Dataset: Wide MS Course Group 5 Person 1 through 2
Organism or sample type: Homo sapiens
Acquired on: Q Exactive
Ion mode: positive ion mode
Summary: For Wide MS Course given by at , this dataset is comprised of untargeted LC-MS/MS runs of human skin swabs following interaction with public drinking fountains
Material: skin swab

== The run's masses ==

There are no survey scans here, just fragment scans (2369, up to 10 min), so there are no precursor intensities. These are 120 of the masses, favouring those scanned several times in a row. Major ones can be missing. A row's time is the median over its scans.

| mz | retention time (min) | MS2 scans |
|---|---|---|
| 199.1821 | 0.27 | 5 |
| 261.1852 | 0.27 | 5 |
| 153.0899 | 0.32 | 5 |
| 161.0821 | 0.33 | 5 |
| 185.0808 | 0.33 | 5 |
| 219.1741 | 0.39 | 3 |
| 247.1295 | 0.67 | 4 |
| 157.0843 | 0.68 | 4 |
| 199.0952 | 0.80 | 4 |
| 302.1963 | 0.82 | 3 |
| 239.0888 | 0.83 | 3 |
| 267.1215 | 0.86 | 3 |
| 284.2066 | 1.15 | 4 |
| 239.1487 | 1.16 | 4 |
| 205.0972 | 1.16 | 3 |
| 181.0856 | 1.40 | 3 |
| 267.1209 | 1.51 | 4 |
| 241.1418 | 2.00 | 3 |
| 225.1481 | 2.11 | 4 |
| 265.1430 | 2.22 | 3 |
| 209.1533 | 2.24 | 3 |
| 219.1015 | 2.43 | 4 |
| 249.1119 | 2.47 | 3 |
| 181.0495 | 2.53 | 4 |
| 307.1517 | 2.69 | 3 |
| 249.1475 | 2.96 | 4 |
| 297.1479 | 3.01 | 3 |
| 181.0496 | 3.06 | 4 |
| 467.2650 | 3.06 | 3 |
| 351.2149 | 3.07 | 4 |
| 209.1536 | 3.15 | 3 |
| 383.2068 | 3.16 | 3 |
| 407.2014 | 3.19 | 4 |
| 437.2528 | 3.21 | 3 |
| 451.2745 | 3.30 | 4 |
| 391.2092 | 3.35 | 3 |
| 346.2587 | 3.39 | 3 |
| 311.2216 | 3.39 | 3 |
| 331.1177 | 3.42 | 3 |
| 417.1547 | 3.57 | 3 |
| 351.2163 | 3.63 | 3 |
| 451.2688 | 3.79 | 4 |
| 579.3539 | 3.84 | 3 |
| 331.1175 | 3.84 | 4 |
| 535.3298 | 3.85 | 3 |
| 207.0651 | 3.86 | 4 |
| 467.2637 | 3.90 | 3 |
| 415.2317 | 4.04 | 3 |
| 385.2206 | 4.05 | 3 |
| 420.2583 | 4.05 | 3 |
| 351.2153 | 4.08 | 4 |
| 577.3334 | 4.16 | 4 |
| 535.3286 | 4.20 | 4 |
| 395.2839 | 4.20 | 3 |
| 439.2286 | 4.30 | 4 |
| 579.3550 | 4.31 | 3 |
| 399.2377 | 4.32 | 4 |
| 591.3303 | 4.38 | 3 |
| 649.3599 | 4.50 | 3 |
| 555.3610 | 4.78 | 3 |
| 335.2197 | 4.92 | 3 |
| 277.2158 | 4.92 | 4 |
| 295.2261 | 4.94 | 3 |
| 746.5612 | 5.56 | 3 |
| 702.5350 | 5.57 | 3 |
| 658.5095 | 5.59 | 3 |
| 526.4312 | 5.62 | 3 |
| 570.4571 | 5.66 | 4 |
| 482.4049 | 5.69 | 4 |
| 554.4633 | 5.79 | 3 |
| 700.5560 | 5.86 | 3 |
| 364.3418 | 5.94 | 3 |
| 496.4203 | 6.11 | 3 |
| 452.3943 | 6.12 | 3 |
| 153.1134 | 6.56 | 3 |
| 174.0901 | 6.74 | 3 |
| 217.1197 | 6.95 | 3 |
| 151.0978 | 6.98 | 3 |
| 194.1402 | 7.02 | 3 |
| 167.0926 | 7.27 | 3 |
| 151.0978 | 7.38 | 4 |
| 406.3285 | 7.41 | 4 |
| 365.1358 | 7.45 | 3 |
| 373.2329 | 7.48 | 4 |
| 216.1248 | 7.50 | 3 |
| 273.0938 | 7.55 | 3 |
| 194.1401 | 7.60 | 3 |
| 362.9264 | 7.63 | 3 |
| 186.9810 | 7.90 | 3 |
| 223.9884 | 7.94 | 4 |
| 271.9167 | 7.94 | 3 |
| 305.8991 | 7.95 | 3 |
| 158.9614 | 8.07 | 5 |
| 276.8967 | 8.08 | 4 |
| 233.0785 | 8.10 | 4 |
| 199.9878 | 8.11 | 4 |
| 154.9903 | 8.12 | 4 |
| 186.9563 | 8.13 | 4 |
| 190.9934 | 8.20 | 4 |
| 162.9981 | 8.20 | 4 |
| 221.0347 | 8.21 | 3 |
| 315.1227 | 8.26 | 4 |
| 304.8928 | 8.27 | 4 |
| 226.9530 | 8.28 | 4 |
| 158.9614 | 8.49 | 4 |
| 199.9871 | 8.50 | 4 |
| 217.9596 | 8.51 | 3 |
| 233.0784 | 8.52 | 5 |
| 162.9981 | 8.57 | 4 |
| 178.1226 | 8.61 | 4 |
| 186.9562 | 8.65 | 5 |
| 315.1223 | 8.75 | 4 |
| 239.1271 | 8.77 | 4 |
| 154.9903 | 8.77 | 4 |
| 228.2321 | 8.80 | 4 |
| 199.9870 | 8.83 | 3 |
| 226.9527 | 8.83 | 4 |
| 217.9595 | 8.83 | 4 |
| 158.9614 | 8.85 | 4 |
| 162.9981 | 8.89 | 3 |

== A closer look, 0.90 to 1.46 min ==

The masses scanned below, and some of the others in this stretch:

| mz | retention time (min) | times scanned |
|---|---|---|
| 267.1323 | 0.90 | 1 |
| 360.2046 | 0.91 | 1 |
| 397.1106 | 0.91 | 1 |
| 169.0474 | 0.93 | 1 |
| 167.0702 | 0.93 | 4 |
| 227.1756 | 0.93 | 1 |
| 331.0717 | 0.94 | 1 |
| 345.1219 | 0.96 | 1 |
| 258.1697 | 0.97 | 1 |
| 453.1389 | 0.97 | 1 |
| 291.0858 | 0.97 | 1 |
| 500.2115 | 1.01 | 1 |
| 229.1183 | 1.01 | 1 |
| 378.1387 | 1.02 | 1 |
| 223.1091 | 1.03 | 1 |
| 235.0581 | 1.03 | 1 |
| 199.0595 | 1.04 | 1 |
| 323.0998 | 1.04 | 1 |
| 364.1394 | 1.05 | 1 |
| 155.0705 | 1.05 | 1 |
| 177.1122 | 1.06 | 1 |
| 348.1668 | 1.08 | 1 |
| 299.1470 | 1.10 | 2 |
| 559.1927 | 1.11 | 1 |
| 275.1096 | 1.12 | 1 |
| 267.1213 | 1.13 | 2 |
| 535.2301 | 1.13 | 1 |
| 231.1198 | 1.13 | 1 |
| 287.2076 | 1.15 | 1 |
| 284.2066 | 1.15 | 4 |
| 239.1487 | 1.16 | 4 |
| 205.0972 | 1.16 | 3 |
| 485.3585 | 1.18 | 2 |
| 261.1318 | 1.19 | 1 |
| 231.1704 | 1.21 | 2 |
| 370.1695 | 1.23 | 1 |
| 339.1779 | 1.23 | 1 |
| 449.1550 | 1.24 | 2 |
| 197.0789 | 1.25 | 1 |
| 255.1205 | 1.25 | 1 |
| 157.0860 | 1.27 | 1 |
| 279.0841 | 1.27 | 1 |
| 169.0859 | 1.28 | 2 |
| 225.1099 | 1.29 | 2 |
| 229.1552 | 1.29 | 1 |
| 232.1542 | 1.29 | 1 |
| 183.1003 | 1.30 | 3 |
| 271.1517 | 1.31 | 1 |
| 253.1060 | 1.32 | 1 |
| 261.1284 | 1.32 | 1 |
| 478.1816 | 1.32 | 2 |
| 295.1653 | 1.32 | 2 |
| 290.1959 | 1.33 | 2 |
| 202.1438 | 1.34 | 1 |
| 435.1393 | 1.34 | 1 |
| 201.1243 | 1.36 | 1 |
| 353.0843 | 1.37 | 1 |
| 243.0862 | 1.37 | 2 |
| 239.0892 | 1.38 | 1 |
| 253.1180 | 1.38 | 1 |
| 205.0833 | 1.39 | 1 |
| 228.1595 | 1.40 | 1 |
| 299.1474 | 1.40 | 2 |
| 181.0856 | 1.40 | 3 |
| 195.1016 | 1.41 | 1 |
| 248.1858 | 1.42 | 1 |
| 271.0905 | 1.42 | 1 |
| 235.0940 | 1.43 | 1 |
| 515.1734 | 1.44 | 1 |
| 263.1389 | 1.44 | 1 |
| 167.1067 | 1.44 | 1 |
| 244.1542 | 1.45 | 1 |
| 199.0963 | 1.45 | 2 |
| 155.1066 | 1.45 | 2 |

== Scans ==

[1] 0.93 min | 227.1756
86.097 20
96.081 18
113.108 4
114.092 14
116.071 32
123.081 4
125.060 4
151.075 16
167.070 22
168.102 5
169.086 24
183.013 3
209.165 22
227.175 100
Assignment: Ion formula C12H23N2O2+; adduct and structure open. A better scan would help confirm this. (p = 0.90).
Assigned peaks: m/z 227.175 C12H23N2O2+ precursor; m/z 209.165 C12H21N2O+ (H2O lost); m/z 168.102 C9H14NO2+ (C3H9N lost); m/z 125.060 C7H9O2+ (C5H14N2 lost); m/z 116.071 C5H10NO2+ (C7H13N lost); m/z 114.092 C6H12NO+ (C6H11NO lost); m/z 113.108 C6H13N2+ (C6H10O2 lost); m/z 96.081 C6H10N+ (C6H13NO2 lost); m/z 86.097 C5H12N+ (C7H11NO2 lost)

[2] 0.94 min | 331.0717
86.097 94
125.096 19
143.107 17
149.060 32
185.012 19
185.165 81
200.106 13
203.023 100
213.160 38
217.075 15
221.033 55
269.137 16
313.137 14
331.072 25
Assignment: Small ions: 125.096 C8H13O+, 86.097 C5H12N+. Often a marker: 86.097 (leucine or isoleucine immonium); isomers are possible.

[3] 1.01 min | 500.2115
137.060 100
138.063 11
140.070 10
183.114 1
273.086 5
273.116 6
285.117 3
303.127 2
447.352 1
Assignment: C23H34NO11+; most likely C23H30O11 as [M+NH4]+. No structure assigned. (p = 0.98).
Assigned peaks: m/z 137.060 C8H9O2+
Candidates for C23H30O11 [M+NH4]+, with the chance of each: Hovetrichoside A, COc1cc(C(CO)C(OC2OC(CO)C(O)C(O)C2O)c2ccc(O)c(OC)c2)ccc1O, p=0.12; COc1cc(C(CO)C(O)c2ccc(OC3OC(CO)C(O)C(O)C3O)c(OC)c2)ccc1O, p=0.11; none of these, p=0.77

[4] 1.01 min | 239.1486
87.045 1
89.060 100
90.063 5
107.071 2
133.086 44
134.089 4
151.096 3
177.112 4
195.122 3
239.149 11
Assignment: Ion formula C10H23O6+; adduct and structure open. (p = 1.00). Class: Organooxygen compounds. Possibly formed in the source.
Assigned peaks: m/z 239.149 C10H23O6+ precursor; m/z 177.112 C8H17O4+ (C2H6O2 lost); m/z 133.086 C6H13O3+ (C4H10O3 lost); m/z 89.060 C4H9O2+ (C6H14O4 lost)

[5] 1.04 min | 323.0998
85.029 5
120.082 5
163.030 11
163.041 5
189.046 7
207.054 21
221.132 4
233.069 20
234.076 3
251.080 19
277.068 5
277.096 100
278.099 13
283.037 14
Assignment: Likely metal adduct ion. (p = 0.51)

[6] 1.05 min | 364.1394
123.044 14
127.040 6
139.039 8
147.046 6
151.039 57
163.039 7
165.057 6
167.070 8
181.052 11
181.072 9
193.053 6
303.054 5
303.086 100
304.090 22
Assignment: Tentative composition C18H22NO7+. (p = 0.53).
Assigned peaks: m/z 303.086 C16H15O6+ (C2H7NO lost); m/z 181.052 C12H7NO+•; m/z 167.070 C9H11O3+ (C9H11NO4 lost); m/z 163.039 C9H7O3+; m/z 151.039 C8H7O3+; m/z 139.039 C7H7O3+; m/z 127.040 C6H7O3+; m/z 123.044 C7H7O2+

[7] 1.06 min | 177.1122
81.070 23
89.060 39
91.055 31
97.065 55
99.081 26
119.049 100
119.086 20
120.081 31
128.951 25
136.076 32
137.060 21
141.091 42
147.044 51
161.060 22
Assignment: Neutral losses: 2 H2O to 141.091. Small ions: 120.081 C8H10N+, 99.081 C6H11O+, 89.060 C4H9O2+. Often a marker: 120.081 (phenylalanine immonium), 89.060 (polyethylene glycol unit); isomers are possible.

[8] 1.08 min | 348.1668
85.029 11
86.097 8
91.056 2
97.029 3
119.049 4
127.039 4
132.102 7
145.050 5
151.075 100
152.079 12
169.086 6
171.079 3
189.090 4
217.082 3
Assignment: Tentative composition C15H26NO8+. A better scan would help confirm this. (p = 0.73).
Assigned peaks: m/z 169.086 C9H13O3+ (C6H13NO5 lost); m/z 151.075 C9H11O2+ (C6H15NO6 lost); m/z 145.050 C6H9O4+; m/z 119.049 C8H7O+; m/z 85.029 C4H5O2+

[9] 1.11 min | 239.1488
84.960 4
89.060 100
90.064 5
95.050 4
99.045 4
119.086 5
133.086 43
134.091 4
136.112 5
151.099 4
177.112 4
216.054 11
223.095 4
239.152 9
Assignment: Ion formula C10H23O6+; adduct and structure open. (p = 0.99). Class: Organooxygen compounds. Possibly formed in the source.
Assigned peaks: m/z 177.112 C8H17O4+ (C2H6O2 lost); m/z 133.086 C6H13O3+ (C4H10O3 lost); m/z 119.086 C9H11+; m/z 89.060 C4H9O2+ (C6H14O4 lost)

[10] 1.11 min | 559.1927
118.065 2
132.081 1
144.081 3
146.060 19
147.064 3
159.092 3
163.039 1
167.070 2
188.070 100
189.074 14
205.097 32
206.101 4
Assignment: No annotation.

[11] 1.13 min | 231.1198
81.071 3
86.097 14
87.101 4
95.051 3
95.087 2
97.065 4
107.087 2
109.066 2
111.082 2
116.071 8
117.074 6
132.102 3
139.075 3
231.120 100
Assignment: Small ions: 81.071 C6H9+.

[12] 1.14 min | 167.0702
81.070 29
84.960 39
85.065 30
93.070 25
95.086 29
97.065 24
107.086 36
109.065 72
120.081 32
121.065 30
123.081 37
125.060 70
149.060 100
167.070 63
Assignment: Precursor ion composition C9H11O3+; no structure assigned.
Assigned peaks: m/z 167.070 C9H11O3+ precursor; m/z 149.060 C9H9O2+ (H2O lost); m/z 125.060 C7H9O2+ (C2H2O lost); m/z 121.065 C8H9O+ (CH2O2 lost); m/z 109.065 C7H9O+ (C2H2O2 lost); m/z 97.065 C6H9O+ (C3H2O2 lost); m/z 95.086 C7H11+ (C2O3 lost); m/z 93.070 C7H9+ (C2H2O3 lost); m/z 85.065 C5H9O+ (C4H2O2 lost); m/z 81.070 C6H9+ (C3H2O3 lost)

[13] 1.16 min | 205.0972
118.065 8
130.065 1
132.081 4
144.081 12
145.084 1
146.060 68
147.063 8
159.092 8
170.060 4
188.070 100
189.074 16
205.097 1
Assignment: Putatively Tryptophan (C11H12N2O2, [M+H]+): NC(Cc1c[nH]c2ccccc12)C(=O)O The isomer O=C(O)CNCc1c[nH]c2ccccc12 fits about as well. (Indoles and derivatives).
Assigned peaks: m/z 205.097 C11H13N2O2+ precursor; m/z 188.070 C11H10NO2+ (NH3 lost); m/z 170.060 C11H8NO+ (H2O + NH3 lost); m/z 159.092 C10H11N2+ (CH2O2 lost); m/z 146.060 C9H8NO+ (C2H5NO lost); m/z 144.081 C10H10N+ (CH3NO2 lost); m/z 132.081 C9H10N+ (C2H3NO2 lost); m/z 130.065 C9H8N+ (C2H5NO2 lost); m/z 118.065 C8H8N+ (C3H5NO2 lost)

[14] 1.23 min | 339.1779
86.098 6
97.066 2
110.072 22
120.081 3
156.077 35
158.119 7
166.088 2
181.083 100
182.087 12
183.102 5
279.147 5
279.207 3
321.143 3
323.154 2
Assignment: Small ions: 156.077 C6H10N3O2+, 110.072 C5H8N3+. Often a marker: 110.072 (histidine immonium); isomers are possible.

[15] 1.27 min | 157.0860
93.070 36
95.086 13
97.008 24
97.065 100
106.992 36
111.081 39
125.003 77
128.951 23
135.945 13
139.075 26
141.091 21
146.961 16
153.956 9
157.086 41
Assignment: C8H13O3+; most likely C8H12O3 as [M+H]+. No structure assigned. (p = 0.90).
Assigned peaks: m/z 157.086 C8H13O3+ precursor; m/z 139.075 C8H11O2+ (H2O lost); m/z 111.081 C7H11O+ (CH2O2 lost); m/z 97.065 C6H9O+ (C2H4O2 lost); m/z 95.086 C7H11+ (CH2O3 lost); m/z 93.070 C7H9+ (CH2O2 + H2O lost)

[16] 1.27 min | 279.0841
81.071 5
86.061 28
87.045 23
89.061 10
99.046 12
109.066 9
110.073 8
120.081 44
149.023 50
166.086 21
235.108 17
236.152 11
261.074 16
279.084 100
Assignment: Neutral losses: H2O to 261.074. Small ions: 120.081 C8H10N+, 86.061 C4H8NO+. Often a marker: 120.081 (phenylalanine immonium); isomers are possible.

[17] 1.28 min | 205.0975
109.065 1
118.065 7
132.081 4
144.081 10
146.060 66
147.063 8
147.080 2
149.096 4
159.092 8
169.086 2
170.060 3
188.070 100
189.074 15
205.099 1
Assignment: [M+H]+, C11H12N2O2, NC(Cc1c[nH]c2ccccc12)C(=O)O, Tryptophan [level 2] Alternative with the same formula: O=C(O)CNCc1c[nH]c2ccccc12. Compound class: Organoheterocyclic compounds > Indoles and derivatives.
Assigned peaks: m/z 205.099 C11H13N2O2+ precursor; m/z 188.070 C11H10NO2+ (NH3 lost); m/z 170.060 C11H8NO+ (H2O + NH3 lost); m/z 159.092 C10H11N2+ (CH2O2 lost); m/z 146.060 C9H8NO+ (C2H5NO lost); m/z 144.081 C10H10N+ (CH3NO2 lost); m/z 132.081 C9H10N+ (C2H3NO2 lost); m/z 118.065 C8H8N+ (C3H5NO2 lost)

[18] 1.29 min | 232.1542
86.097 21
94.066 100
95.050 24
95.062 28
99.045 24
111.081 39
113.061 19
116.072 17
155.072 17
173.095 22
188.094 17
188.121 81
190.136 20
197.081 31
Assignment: Tentative composition C11H22NO4+. Some main peaks are unassigned, so the spectrum may be mixed.

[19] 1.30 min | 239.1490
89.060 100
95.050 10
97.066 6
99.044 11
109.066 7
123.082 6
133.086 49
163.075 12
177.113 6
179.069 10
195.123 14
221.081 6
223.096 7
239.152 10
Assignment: Ion formula C10H23O6+; adduct and structure open. (p = 1.00). Class: Organooxygen compounds. Possibly formed in the source.
Assigned peaks: m/z 195.123 C8H19O5+ (C2H4O lost); m/z 177.113 C8H17O4+ (C2H6O2 lost); m/z 133.086 C6H13O3+ (C4H10O3 lost); m/z 99.044 C5H7O2+; m/z 95.050 C6H7O+; m/z 89.060 C4H9O2+ (C6H14O4 lost)

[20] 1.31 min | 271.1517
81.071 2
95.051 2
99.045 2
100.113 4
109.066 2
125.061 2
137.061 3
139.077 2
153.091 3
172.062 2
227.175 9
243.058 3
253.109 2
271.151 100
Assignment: Small ions: 100.113 C6H14N+.

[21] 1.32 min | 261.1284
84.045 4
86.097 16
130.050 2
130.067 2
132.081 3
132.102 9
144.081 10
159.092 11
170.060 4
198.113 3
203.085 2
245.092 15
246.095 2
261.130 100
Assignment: Small ions: 132.102 C6H14NO2+, 130.050 C5H8NO3+, 86.097 C5H12N+, 84.045 C4H6NO+. Often a marker: 86.097 (leucine or isoleucine immonium), 84.045 (glutamate or glutamine fragment); isomers are possible.

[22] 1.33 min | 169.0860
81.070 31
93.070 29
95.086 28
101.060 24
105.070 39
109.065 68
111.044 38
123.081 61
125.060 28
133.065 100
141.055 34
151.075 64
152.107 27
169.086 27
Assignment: Ion formula C9H13O3+; adduct and structure open. (p = 1.00).
Assigned peaks: m/z 169.086 C9H13O3+ precursor; m/z 151.075 C9H11O2+ (H2O lost); m/z 141.055 C7H9O3+ (C2H4 lost); m/z 133.065 C9H9O+ (2 H2O lost); m/z 125.060 C7H9O2+ (C2H4O lost); m/z 111.044 C6H7O2+ (C3H6O lost); m/z 109.065 C7H9O+ (C2H4O2 lost); m/z 105.070 C8H9+ (CH2O2 + H2O lost); m/z 101.060 C5H9O2+ (C4H4O lost); m/z 95.086 C7H11+ (C2H2O3 lost); m/z 93.070 C7H9+ (C2H4O3 lost); m/z 81.070 C6H9+ (C3H4O3 lost)

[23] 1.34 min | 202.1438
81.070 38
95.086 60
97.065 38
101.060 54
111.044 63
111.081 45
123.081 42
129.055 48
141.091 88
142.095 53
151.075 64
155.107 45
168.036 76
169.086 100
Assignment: Tentative composition C10H20NO3+. (p = 0.81).
Assigned peaks: m/z 155.107 C9H15O2+ (CH5NO lost); m/z 141.091 C8H13O2+ (C2H7NO lost); m/z 129.055 C6H9O3+ (C4H11N lost); m/z 111.081 C7H11O+ (C3H9NO2 lost); m/z 111.044 C6H7O2+; m/z 101.060 C5H9O2+ (C5H11NO lost); m/z 97.065 C6H9O+ (C4H11NO2 lost); m/z 95.086 C7H11+ (C3H9NO3 lost); m/z 81.070 C6H9+ (C4H11NO3 lost)

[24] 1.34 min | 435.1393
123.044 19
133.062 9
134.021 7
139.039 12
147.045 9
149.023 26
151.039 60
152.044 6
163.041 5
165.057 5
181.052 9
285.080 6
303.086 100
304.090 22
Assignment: Small ions: 139.039 C7H7O3+, 123.044 C7H7O2+.

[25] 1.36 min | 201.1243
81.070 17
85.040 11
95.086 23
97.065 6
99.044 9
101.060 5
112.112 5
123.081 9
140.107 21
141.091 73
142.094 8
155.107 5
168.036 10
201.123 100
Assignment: C9H17N2O3+; most likely C9H16N2O3 as [M+H]+. No structure assigned. (p = 0.71).
Assigned peaks: m/z 201.123 C9H17N2O3+ precursor; m/z 141.091 C8H13O2+ (CH4N2O lost); m/z 140.107 C8H14NO+ (CH3NO2 lost); m/z 112.112 C7H14N+ (C2H3NO3 lost); m/z 101.060 C5H9O2+ (C4H8N2O lost); m/z 99.044 C5H7O2+ (C4H10N2O lost); m/z 97.065 C6H9O+ (C3H8N2O2 lost); m/z 95.086 C7H11+ (C2H6N2O3 lost); m/z 85.040 C3H5N2O+ (C6H12O2 lost); m/z 81.070 C6H9+ (C3H8N2O3 lost)

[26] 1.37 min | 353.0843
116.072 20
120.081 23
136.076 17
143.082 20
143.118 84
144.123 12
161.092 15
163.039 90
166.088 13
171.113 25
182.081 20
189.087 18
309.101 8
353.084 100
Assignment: Tentative composition C12H21N2O6S2+. The call may need more than this one scan. (p = 0.52).
Assigned peaks: m/z 353.084 C12H21N2O6S2+ precursor; m/z 189.087 C7H13N2O4+ (C5H8O2S2 lost); m/z 182.081 C9H12NO3+ (C3H9NO3S2 lost); m/z 171.113 C8H15N2O2+ (C4H6O4S2 lost); m/z 163.039 C9H7O3+; m/z 161.092 C6H13N2O3+ (C6H8O3S2 lost); m/z 143.118 C7H15N2O+; m/z 143.082 C6H11N2O2+; m/z 136.076 C8H10NO+; m/z 120.081 C8H10N+

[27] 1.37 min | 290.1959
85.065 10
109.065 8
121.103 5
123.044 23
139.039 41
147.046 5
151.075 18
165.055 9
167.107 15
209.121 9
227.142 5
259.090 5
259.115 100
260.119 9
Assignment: Small ions: 85.065 C5H9O+.

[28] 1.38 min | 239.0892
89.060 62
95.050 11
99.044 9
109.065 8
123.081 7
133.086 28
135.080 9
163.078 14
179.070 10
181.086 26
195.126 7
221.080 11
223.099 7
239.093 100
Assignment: Neutral losses: H2O to 221.080. Small ions: 133.086 C6H13O3+, 109.065 C7H9O+, 99.044 C5H7O2+, 95.050 C6H7O+, 89.060 C4H9O2+. Often a marker: 133.086 (polyethylene glycol unit), 89.060 (polyethylene glycol unit); isomers are possible. Candidate ion formulas, none certain: C10H16NaO5+ 0.15.

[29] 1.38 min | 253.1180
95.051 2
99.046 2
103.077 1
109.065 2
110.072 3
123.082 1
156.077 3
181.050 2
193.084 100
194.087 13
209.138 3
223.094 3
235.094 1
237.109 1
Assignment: Tentative composition C12H17N2O4+. The call may need more than this one scan. Some main peaks are unassigned, so the spectrum may be mixed.

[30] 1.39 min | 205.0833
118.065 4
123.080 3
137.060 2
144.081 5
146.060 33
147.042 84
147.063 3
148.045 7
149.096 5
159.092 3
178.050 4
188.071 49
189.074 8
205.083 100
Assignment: Tentative composition C10H14NaO3+. (p = 0.58).
Assigned peaks: m/z 205.083 C10H14NaO3+ precursor; m/z 147.042 C7H8NaO2+ (C3H6O lost)

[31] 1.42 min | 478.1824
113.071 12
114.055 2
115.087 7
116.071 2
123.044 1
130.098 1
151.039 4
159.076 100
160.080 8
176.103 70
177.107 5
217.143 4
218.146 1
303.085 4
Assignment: Small ions: 159.076 C6H11N2O3+, 115.087 C5H11N2O+, 113.071 C5H9N2O+.

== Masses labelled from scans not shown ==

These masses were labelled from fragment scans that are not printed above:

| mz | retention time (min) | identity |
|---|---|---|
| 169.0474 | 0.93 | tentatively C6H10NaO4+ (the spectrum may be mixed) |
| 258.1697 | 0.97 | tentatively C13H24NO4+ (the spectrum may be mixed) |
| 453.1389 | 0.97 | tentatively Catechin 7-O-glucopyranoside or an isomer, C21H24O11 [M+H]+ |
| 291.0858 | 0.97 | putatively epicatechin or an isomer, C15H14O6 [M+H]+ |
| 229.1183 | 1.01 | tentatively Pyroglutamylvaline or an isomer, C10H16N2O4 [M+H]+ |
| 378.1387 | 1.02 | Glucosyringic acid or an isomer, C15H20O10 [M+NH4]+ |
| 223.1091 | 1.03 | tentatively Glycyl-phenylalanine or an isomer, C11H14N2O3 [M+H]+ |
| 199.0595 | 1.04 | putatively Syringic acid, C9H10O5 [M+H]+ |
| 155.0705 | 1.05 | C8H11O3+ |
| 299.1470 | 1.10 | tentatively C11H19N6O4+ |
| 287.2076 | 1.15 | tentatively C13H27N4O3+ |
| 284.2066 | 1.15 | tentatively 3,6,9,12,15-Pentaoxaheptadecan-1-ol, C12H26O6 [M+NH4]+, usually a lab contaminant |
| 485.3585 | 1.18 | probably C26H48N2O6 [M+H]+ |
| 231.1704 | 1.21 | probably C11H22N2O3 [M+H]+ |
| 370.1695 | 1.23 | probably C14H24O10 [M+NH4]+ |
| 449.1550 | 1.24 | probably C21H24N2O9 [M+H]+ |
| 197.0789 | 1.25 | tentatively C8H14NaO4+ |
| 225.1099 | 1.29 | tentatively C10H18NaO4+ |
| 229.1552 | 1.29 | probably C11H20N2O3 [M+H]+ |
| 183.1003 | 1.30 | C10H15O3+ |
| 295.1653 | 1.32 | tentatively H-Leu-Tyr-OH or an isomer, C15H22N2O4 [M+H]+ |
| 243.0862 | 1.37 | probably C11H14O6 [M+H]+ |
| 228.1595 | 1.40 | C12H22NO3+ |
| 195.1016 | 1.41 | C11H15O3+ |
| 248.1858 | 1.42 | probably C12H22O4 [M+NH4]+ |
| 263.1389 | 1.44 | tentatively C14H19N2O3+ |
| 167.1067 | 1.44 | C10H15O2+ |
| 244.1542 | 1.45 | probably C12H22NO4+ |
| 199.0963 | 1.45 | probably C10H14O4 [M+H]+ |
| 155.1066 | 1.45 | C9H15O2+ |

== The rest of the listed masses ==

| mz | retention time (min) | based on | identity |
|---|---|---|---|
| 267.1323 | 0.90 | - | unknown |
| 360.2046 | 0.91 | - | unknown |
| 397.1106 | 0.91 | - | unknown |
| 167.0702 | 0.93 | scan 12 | C9H11O3+ |
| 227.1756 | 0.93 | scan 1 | probably C12H23N2O2+ |
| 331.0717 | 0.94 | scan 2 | unknown |
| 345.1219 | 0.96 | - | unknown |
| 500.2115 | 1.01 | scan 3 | probably C23H30O11 [M+NH4]+ |
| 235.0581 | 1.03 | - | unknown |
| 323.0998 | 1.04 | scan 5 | probably a metal adduct ion |
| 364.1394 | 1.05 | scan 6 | tentatively C18H22NO7+ |
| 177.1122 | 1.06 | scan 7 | unknown |
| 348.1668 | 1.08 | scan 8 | tentatively C15H26NO8+ |
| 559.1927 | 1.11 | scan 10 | unknown |
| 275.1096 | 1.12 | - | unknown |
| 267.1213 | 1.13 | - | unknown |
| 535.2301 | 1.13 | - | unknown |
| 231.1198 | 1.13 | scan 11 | unknown |
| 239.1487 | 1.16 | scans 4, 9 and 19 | C10H23O6+ |
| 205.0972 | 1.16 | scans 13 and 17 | putatively Tryptophan or an isomer, C11H12N2O2 [M+H]+ |
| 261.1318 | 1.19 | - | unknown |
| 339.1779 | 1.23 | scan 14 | unknown |
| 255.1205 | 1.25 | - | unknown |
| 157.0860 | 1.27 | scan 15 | probably C8H12O3 [M+H]+ |
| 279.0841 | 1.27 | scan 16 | unknown |
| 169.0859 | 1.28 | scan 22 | C9H13O3+ |
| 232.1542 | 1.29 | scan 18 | tentatively C11H22NO4+ (the spectrum may be mixed) |
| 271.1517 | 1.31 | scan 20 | unknown |
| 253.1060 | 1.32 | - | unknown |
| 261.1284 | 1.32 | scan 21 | unknown |
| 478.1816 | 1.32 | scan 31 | unknown |
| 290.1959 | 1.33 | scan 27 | unknown |
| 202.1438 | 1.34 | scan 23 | tentatively C10H20NO3+ |
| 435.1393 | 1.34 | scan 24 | unknown |
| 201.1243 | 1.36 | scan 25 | probably C9H16N2O3 [M+H]+ |
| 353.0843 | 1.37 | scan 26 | tentatively C12H21N2O6S2+ |
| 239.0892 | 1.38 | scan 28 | unknown |
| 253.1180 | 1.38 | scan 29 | tentatively C12H17N2O4+ (the spectrum may be mixed) |
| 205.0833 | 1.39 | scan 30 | tentatively C10H14NaO3+ |
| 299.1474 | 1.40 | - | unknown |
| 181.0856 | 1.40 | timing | probably [M+H-H2O]+ of the molecule that gives 199.0963 (C10H14O4) |
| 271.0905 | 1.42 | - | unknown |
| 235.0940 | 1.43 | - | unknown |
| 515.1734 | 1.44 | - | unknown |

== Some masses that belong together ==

- At 1.45 min, 2 masses probably come from one molecule, C10H14O4: 199.0963 [M+H]+ and 181.0856 [M+H-H2O]+.